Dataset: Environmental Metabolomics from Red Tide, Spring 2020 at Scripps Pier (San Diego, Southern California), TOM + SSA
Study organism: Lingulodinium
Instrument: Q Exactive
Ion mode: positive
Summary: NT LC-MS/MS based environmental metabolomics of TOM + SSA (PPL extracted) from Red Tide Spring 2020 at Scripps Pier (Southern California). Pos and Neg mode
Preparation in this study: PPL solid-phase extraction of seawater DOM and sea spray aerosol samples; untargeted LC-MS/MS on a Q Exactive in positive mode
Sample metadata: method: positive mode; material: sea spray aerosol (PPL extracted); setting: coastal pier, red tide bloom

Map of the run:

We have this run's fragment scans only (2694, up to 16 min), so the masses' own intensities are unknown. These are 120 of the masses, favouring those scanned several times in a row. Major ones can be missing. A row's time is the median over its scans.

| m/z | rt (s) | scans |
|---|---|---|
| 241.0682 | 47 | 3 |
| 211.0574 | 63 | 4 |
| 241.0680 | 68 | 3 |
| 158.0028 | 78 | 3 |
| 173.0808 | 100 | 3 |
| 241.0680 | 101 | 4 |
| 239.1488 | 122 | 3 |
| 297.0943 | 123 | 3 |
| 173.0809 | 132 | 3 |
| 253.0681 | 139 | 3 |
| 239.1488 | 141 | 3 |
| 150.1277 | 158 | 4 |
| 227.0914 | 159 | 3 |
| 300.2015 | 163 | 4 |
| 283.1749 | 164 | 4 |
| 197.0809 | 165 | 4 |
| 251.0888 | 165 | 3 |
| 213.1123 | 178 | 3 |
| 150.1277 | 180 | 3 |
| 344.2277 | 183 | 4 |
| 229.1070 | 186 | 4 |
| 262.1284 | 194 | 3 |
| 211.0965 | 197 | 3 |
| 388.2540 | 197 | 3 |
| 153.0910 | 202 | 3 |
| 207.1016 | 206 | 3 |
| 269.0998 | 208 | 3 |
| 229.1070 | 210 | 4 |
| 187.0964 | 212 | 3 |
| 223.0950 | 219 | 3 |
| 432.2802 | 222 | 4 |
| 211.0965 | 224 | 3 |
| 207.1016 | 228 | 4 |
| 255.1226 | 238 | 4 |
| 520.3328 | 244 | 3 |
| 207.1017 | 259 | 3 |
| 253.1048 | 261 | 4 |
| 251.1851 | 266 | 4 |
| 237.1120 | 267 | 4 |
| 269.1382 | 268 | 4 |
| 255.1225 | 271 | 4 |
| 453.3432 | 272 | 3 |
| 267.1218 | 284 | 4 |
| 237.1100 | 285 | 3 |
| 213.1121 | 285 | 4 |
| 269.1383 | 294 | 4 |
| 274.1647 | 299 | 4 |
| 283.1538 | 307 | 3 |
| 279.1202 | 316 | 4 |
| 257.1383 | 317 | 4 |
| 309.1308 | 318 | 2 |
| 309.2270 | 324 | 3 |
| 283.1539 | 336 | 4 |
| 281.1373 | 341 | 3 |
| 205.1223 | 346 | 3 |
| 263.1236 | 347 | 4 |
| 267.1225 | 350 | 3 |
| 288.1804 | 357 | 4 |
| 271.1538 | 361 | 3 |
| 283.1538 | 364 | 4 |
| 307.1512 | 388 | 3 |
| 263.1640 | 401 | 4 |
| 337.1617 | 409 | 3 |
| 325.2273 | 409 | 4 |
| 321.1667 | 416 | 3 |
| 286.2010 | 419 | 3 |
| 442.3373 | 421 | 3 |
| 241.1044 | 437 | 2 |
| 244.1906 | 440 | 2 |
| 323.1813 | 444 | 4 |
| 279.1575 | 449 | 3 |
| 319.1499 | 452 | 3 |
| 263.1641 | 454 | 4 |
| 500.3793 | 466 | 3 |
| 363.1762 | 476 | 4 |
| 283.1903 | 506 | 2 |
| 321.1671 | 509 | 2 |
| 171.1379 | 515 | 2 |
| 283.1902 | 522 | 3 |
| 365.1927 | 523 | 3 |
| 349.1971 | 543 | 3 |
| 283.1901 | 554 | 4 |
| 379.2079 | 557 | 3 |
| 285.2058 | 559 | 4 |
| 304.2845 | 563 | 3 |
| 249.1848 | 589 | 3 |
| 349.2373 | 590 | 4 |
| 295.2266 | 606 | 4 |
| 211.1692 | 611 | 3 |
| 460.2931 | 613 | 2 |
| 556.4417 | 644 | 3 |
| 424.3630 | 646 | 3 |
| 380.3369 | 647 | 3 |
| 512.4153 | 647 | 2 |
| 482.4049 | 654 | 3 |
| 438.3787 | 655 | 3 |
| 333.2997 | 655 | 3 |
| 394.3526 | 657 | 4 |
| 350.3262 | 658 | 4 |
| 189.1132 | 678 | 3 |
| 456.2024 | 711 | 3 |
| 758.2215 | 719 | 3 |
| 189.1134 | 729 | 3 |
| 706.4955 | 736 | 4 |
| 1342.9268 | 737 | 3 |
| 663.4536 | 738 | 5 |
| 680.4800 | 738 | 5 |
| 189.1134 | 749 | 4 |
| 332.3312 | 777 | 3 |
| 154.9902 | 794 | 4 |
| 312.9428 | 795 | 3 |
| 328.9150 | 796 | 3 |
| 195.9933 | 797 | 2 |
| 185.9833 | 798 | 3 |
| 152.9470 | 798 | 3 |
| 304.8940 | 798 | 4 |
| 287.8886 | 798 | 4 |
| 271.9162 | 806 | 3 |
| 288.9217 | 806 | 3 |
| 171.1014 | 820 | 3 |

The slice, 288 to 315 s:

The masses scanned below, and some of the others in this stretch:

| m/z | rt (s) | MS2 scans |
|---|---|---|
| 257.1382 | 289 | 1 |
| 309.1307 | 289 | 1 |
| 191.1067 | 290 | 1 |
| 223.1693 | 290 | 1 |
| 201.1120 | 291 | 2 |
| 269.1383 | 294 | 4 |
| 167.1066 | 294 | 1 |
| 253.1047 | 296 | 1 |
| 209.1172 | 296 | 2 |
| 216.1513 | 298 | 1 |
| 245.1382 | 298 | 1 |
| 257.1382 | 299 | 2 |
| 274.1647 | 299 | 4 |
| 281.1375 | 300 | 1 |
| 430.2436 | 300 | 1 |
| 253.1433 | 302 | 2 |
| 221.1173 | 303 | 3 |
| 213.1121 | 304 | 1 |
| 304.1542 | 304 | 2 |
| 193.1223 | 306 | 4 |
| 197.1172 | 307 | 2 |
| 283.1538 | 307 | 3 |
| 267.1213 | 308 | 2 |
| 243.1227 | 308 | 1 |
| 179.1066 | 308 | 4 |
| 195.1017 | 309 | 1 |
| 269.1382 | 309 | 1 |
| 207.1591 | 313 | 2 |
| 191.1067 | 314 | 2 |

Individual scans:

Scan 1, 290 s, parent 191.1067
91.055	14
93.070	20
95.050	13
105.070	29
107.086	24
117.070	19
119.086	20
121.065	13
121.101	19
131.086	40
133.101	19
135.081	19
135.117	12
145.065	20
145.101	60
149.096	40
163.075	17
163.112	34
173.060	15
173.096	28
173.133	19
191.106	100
Composition C12H15O2+; not identified further.
Peaks: 91.055 C7H7+; 93.070 C7H9+; 95.050 C6H7O+; 105.070 C8H9+; 107.086 C8H11+; 117.070 C9H9+; 119.086 C9H11+; 121.065 C8H9O+; 131.086 C10H11+; 135.117 C10H15+; 145.065 C10H9O+; 145.101 C11H13+; 163.075 C10H11O2+; 163.112 C11H15O+; 173.096 C12H13O+; 191.106 precursor

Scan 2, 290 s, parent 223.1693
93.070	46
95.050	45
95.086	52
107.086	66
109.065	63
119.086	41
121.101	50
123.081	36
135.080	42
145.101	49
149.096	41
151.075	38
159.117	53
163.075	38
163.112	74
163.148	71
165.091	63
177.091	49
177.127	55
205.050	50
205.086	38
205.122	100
C14H23O2+; most likely C14H22O2 as [M+H]+. No structure assigned.
Peaks: 93.070 C7H9+; 95.050 C6H7O+; 95.086 C7H11+; 107.086 C8H11+; 109.065 C7H9O+; 119.086 C9H11+; 145.101 C11H13+; 151.075 C9H11O2+; 159.117 C12H15+; 163.112 C11H15O+; 163.148 C12H19+; 165.091 C10H13O2+; 177.127 C12H17O+

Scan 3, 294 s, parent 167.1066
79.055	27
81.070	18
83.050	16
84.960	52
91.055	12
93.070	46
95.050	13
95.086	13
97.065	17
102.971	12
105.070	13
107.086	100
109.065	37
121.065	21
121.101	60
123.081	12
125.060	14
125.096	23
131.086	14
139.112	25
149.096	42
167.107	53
Composition C10H15O2+; not identified further.
Peaks: 79.055 C6H7+; 81.070 C6H9+; 83.050 C5H7O+; 91.055 C7H7+; 93.070 C7H9+; 95.050 C6H7O+; 95.086 C7H11+; 97.065 C6H9O+; 105.070 C8H9+; 107.086 C8H11+; 109.065 C7H9O+; 121.065 C8H9O+; 125.060 C7H9O2+; 125.096 C8H13O+; 131.086 C10H11+; 139.112 C9H15O+; 167.107 precursor

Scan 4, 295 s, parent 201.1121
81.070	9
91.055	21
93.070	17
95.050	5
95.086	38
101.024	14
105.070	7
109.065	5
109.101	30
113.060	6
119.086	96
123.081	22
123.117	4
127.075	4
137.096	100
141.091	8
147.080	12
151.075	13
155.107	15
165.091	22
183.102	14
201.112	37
Composition C10H17O4+; not identified further.
Peaks: 81.070 C6H9+; 91.055 C7H7+; 93.070 C7H9+; 95.050 C6H7O+; 95.086 C7H11+; 101.024 C4H5O3+; 105.070 C8H9+; 109.065 C7H9O+; 109.101 C8H13+; 113.060 C6H9O2+; 119.086 C9H11+; 123.117 C9H15+; 141.091 C8H13O2+; 147.080 C10H11O+; 151.075 C9H11O2+; 155.107 C9H15O2+; 165.091 C10H13O2+; 183.102 C10H15O3+; 201.112 precursor

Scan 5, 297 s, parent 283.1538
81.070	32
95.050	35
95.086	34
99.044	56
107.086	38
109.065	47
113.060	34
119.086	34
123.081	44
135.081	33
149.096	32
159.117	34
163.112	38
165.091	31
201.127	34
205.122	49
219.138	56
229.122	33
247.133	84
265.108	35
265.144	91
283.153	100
Composition C15H23O5+; not identified further.
Peaks: 81.070 C6H9+; 95.050 C6H7O+; 95.086 C7H11+; 99.044 C5H7O2+; 107.086 C8H11+; 109.065 C7H9O+; 113.060 C6H9O2+; 119.086 C9H11+; 159.117 C12H15+; 163.112 C11H15O+; 165.091 C10H13O2+; 201.127 C14H17O+; 205.122 C13H17O2+; 219.138 C14H19O2+; 229.122 C15H17O2+; 247.133 C15H19O3+; 265.144 C15H21O4+; 283.153 precursor

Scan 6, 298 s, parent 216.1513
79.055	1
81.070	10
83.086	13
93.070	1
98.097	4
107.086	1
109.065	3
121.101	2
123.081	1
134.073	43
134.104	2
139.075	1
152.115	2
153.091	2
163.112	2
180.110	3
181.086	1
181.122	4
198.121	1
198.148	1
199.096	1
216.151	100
C12H23ClN+; most likely C12H22ClN as [M+H]+. No structure assigned.
Peaks: 81.070 C6H9+; 83.086 C6H11+; 98.097 C6H12N+; 134.073 C6H13ClN+; 216.151 precursor
Ranked candidates for C12H22ClN [M+H]+: 2-chloro-N-cyclohexylcyclohexan-1-amine, ClC1CCCCC1NC1CCCCC1 0.29; 4-chloro-N-cyclohexylcyclohexan-1-amine, ClC1CCC(NC2CCCCC2)CC1 0.04; N-[(3-chlorocyclopentyl)methyl]cyclohexanamine, ClC1CCC(CNC2CCCCC2)C1 0.03; not listed 0.64

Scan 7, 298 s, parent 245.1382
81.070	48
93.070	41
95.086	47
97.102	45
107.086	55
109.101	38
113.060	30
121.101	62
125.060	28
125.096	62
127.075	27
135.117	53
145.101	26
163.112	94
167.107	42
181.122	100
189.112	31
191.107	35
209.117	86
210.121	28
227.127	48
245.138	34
C12H21O5+; most likely C12H20O5 as [M+H]+. No structure assigned.
Peaks: 81.070 C6H9+; 93.070 C7H9+; 95.086 C7H11+; 97.102 C7H13+; 107.086 C8H11+; 109.101 C8H13+; 113.060 C6H9O2+; 125.060 C7H9O2+; 125.096 C8H13O+; 127.075 C7H11O2+; 135.117 C10H15+; 145.101 C11H13+; 163.112 C11H15O+; 167.107 C10H15O2+; 181.122 C11H17O2+; 189.112 C9H17O4+; 191.107 C12H15O2+; 209.117 C12H17O3+; 227.127 C12H19O4+; 245.138 precursor

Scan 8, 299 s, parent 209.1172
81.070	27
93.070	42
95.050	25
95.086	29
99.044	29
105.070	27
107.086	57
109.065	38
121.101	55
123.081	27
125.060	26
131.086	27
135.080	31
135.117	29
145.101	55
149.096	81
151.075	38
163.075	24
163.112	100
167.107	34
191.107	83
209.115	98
Level 3: related to the [M+H-H2O]+ ion of 5-(6-Methyl-6-hydroxyheptyl)furan-2(5H)-one, CC(C)(O)CCCCCC1C=CC(=O)O1, with +O -H2 (+13.9793 Da). That gives C12H17O3+. The link is tentative.
Peaks: 81.070 C6H9+; 93.070 C7H9+; 95.050 C6H7O+; 95.086 C7H11+; 99.044 C5H7O2+; 105.070 C8H9+; 107.086 C8H11+; 109.065 C7H9O+; 125.060 C7H9O2+; 131.086 C10H11+; 135.117 C10H15+; 163.075 C10H11O2+; 163.112 C11H15O+; 191.107 C12H15O2+

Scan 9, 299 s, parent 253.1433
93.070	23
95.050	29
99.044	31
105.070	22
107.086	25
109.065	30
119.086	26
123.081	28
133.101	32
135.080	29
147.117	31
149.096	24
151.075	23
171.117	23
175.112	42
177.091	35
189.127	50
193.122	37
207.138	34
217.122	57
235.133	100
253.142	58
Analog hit: artemisinin | CC1CCC2C(C)C(=O)OC3OC4(C)CCC1C32OO4 | [M+H-H2O]+ | delta -12.0000 | -C. Ion formula C14H21O4+. Treat the relationship as a lead only.
Peaks: 93.070 C7H9+; 95.050 C6H7O+; 99.044 C5H7O2+; 105.070 C8H9+; 107.086 C8H11+; 109.065 C7H9O+; 119.086 C9H11+; 147.117 C11H15+; 151.075 C9H11O2+; 171.117 C13H15+; 175.112 C12H15O+; 177.091 C11H13O2+; 189.127 C13H17O+; 193.122 C12H17O2+; 207.138 C13H19O2+; 217.122 C14H17O2+; 235.133 C14H19O3+; 253.142 precursor

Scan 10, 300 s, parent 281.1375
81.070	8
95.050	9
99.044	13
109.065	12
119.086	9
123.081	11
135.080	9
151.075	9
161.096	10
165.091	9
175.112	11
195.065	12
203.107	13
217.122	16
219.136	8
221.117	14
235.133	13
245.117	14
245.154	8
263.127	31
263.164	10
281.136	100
Mass differences fit H2O to 263.127, 2 H2O to 245.117, C2H4O2 to 221.117, CH2O2 + H2O to 217.122. Low-mass fragments fit 161.096 C11H13O+, 119.086 C9H11+, 109.065 C7H9O+, 99.044 C5H7O2+, 95.050 C6H7O+, 81.070 C6H9+.

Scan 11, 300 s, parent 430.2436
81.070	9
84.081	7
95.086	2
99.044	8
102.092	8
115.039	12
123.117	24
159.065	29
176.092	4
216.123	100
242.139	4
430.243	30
Composition C21H36NO8+; not identified further. Likely class: Carboxylic acids and derivatives.
Peaks: 81.070 C6H9+; 84.081 C5H10N+; 99.044 C5H7O2+; 102.092 C5H12NO+; 115.039 C5H7O3+; 123.117 C9H15+; 159.065 C7H11O4+; 176.092 C7H14NO4+; 216.123 C10H18NO4+; 242.139 C12H20NO4+; 430.243 precursor

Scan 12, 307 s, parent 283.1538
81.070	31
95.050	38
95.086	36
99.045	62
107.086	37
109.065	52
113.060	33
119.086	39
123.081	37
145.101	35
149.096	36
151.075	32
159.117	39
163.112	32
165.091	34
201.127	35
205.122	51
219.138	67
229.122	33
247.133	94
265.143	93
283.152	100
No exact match. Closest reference: Rupestonic acid, C=C(C(=O)O)C1CCC(C)C2CC(=O)C(C)=C2C1 ([M+H]+ 249.1485), shifted by +34.0055 (+H2O2). Likely C15H22O5, observed as [M+H]+. The formula is firmer than the structure.
Peaks: 81.070 C6H9+; 95.050 C6H7O+; 95.086 C7H11+; 107.086 C8H11+; 109.065 C7H9O+; 113.060 C6H9O2+; 119.086 C9H11+; 145.101 C11H13+; 151.075 C9H11O2+; 159.117 C12H15+; 165.091 C10H13O2+; 205.122 C13H17O2+; 219.138 C14H19O2+; 229.122 C15H17O2+; 247.133 C15H19O3+; 265.143 C15H21O4+; 283.152 precursor

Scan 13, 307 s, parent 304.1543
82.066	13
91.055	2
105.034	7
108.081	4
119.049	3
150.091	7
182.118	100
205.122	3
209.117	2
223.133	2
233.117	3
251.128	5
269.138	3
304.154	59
C17H21NO4, seen as [M+H]+. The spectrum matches Cocaine, COC(=O)C1C(OC(=O)c2ccccc2)CC2CCC1N2C (MSI level 2). Class: Benzenoids / Benzene and substituted derivatives.
Peaks: 82.066 C5H8N+; 91.055 C7H7+; 105.034 C7H5O+ benzoyl; 108.081 C7H10N+; 119.049 C8H7O+; 150.091 C9H12NO+; 182.118 C10H16NO2+ (piece *C1CC2CCC(C1C(=O)OC)N2C); 304.154 precursor

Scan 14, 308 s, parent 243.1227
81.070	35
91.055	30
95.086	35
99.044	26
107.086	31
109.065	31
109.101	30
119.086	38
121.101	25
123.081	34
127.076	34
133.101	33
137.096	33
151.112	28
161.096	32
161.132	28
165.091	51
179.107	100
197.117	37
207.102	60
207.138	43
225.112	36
C12H19O5+; most likely C12H18O5 as [M+H]+. No structure assigned.
Peaks: 81.070 C6H9+; 91.055 C7H7+; 95.086 C7H11+; 99.044 C5H7O2+; 107.086 C8H11+; 109.065 C7H9O+; 109.101 C8H13+; 119.086 C9H11+; 127.076 C7H11O2+; 151.112 C10H15O+; 161.096 C11H13O+; 165.091 C10H13O2+; 179.107 C11H15O2+; 197.117 C11H17O3+; 207.102 C12H15O3+; 225.112 C12H17O4+

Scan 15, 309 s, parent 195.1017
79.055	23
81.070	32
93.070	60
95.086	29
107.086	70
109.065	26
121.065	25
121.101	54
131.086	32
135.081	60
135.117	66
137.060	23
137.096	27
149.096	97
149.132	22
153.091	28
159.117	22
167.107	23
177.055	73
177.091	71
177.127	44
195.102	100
Composition C11H15O3+; not identified further.
Peaks: 79.055 C6H7+; 81.070 C6H9+; 93.070 C7H9+; 95.086 C7H11+; 107.086 C8H11+; 109.065 C7H9O+; 121.065 C8H9O+; 131.086 C10H11+; 137.060 C8H9O2+; 153.091 C9H13O2+; 167.107 C10H15O2+; 177.091 C11H13O2+; 195.102 precursor

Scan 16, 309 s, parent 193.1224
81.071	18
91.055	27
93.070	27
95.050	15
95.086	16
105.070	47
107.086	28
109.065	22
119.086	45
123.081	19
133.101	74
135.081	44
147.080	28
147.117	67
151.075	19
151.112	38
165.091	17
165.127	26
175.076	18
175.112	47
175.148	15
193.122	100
Composition C12H17O2+; not identified further.
Peaks: 81.071 C6H9+; 91.055 C7H7+; 93.070 C7H9+; 95.050 C6H7O+; 95.086 C7H11+; 105.070 C8H9+; 107.086 C8H11+; 109.065 C7H9O+; 119.086 C9H11+; 147.080 C10H11O+; 147.117 C11H15+; 151.075 C9H11O2+; 151.112 C10H15O+; 165.091 C10H13O2+; 165.127 C11H17O+; 175.112 C12H15O+; 193.122 precursor

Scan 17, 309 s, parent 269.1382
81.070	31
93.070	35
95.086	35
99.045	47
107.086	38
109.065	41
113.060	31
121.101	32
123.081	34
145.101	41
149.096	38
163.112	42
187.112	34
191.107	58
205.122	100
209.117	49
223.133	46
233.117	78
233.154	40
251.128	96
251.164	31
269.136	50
C14H21O5+; most likely C14H20O5 as [M+H]+. No structure assigned.
Peaks: 81.070 C6H9+; 93.070 C7H9+; 95.086 C7H11+; 99.045 C5H7O2+; 107.086 C8H11+; 109.065 C7H9O+; 113.060 C6H9O2+; 145.101 C11H13+; 163.112 C11H15O+; 187.112 C13H15O+; 191.107 C12H15O2+; 205.122 C13H17O2+; 209.117 C12H17O3+; 223.133 C13H19O3+; 233.117 C14H17O3+; 251.128 C14H19O4+; 269.136 precursor

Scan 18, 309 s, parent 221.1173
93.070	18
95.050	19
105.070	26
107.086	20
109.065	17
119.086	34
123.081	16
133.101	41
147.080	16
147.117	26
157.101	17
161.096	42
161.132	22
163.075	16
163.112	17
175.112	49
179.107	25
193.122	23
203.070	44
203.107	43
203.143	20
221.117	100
Composition C13H17O3+; not identified further.
Peaks: 93.070 C7H9+; 95.050 C6H7O+; 105.070 C8H9+; 107.086 C8H11+; 109.065 C7H9O+; 119.086 C9H11+; 147.080 C10H11O+; 147.117 C11H15+; 157.101 C12H13+; 161.096 C11H13O+; 163.075 C10H11O2+; 163.112 C11H15O+; 175.112 C12H15O+; 179.107 C11H15O2+; 193.122 C12H17O2+; 203.107 C13H15O2+; 221.117 precursor

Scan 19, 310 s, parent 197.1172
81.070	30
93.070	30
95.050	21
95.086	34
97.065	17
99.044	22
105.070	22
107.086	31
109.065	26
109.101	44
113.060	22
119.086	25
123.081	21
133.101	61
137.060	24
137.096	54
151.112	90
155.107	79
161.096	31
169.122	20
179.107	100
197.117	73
Level 3: related to the [M+H-H2O]+ ion of 5-(6-Methyl-6-hydroxyheptyl)furan-2(5H)-one, CC(C)(O)CCCCCC1C=CC(=O)O1, with +O -CH2 (+1.9793 Da). Ion formula C11H17O3+. Treat the relationship as a lead only.
Peaks: 81.070 C6H9+; 93.070 C7H9+; 95.050 C6H7O+; 95.086 C7H11+; 97.065 C6H9O+; 99.044 C5H7O2+; 105.070 C8H9+; 107.086 C8H11+; 109.065 C7H9O+; 109.101 C8H13+; 113.060 C6H9O2+; 119.086 C9H11+; 137.060 C8H9O2+; 151.112 C10H15O+; 161.096 C11H13O+; 179.107 C11H15O2+; 197.117 precursor

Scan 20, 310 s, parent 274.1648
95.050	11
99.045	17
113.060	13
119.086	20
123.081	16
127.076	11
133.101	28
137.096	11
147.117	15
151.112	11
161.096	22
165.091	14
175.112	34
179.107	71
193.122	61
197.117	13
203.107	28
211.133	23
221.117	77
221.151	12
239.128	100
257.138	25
Composition C13H24NO5+; not identified further.
Peaks: 95.050 C6H7O+; 99.045 C5H7O2+; 113.060 C6H9O2+; 119.086 C9H11+; 127.076 C7H11O2+; 147.117 C11H15+; 151.112 C10H15O+; 161.096 C11H13O+; 165.091 C10H13O2+; 175.112 C12H15O+; 179.107 C11H15O2+; 193.122 C12H17O2+; 197.117 C11H17O3+; 203.107 C13H15O2+; 211.133 C12H19O3+; 221.117 C13H17O3+; 239.128 C13H19O4+; 257.138 C13H21O5+

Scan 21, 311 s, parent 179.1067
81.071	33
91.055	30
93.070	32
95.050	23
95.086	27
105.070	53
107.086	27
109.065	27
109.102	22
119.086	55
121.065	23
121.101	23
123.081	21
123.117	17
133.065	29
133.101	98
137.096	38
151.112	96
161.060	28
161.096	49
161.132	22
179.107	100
Composition C11H15O2+; not identified further.
Peaks: 81.071 C6H9+; 91.055 C7H7+; 93.070 C7H9+; 95.050 C6H7O+; 95.086 C7H11+; 105.070 C8H9+; 107.086 C8H11+; 109.065 C7H9O+; 109.102 C8H13+; 119.086 C9H11+; 121.065 C8H9O+; 123.117 C9H15+; 133.065 C9H9O+; 151.112 C10H15O+; 161.096 C11H13O+; 179.107 precursor

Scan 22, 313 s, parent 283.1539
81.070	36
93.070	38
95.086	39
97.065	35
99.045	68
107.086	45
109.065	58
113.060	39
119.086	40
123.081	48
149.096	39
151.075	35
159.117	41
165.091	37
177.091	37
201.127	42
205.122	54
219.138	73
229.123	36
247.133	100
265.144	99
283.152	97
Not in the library, but it fragments like Rupestonic acid (C=C(C(=O)O)C1CCC(C)C2CC(=O)C(C)=C2C1) offset by +34.0055 = +H2O2. Formula C15H22O5, [M+H]+. Treat the relationship as a lead only.
Peaks: 81.070 C6H9+; 93.070 C7H9+; 95.086 C7H11+; 97.065 C6H9O+; 107.086 C8H11+; 109.065 C7H9O+; 113.060 C6H9O2+; 119.086 C9H11+; 151.075 C9H11O2+; 159.117 C12H15+; 165.091 C10H13O2+; 177.091 C11H13O2+; 205.122 C13H17O2+; 219.138 C14H19O2+; 229.123 C15H17O2+; 247.133 C15H19O3+; 265.144 C15H21O4+; 283.152 precursor

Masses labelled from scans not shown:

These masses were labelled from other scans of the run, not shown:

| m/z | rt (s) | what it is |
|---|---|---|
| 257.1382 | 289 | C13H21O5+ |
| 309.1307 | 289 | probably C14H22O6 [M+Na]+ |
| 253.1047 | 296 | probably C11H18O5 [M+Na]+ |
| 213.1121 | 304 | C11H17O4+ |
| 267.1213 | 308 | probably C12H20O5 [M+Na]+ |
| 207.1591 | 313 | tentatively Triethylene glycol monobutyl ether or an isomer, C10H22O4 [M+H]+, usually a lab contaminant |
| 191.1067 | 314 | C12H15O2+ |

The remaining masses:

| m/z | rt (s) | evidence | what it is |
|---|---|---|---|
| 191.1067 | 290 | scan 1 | C12H15O2+ |
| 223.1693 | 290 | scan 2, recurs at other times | probably C14H22O2 [M+H]+ (perhaps background, or a peak's tail) |
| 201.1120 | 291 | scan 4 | C10H17O4+ |
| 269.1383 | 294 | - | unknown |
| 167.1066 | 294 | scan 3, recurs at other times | C10H15O2+ (perhaps background, or a peak's tail) |
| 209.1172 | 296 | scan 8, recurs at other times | C12H17O3+ (perhaps background, or a peak's tail) |
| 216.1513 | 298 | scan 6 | probably C12H22ClN [M+H]+ |
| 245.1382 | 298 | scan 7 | probably C12H20O5 [M+H]+ |
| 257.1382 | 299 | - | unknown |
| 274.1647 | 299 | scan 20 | C13H24NO5+ |
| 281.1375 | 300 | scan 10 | unknown |
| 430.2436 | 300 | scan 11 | C21H36NO8+ |
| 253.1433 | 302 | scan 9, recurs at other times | C14H21O4+ (perhaps background, or a peak's tail) |
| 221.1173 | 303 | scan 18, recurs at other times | C13H17O3+ (perhaps background, or a peak's tail) |
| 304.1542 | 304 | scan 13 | putatively Cocaine, C17H21NO4 [M+H]+ |
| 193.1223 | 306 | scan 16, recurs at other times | C12H17O2+ (perhaps background, or a peak's tail) |
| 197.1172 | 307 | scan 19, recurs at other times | C11H17O3+ (perhaps background, or a peak's tail) |
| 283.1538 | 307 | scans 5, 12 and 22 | probably C15H22O5 [M+H]+ |
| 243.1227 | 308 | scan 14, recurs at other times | probably C12H18O5 [M+H]+ (perhaps background, or a peak's tail) |
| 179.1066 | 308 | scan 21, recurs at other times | C11H15O2+ (perhaps background, or a peak's tail) |
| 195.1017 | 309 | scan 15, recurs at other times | C11H15O3+ (perhaps background, or a peak's tail) |
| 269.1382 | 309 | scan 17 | probably C14H20O5 [M+H]+ |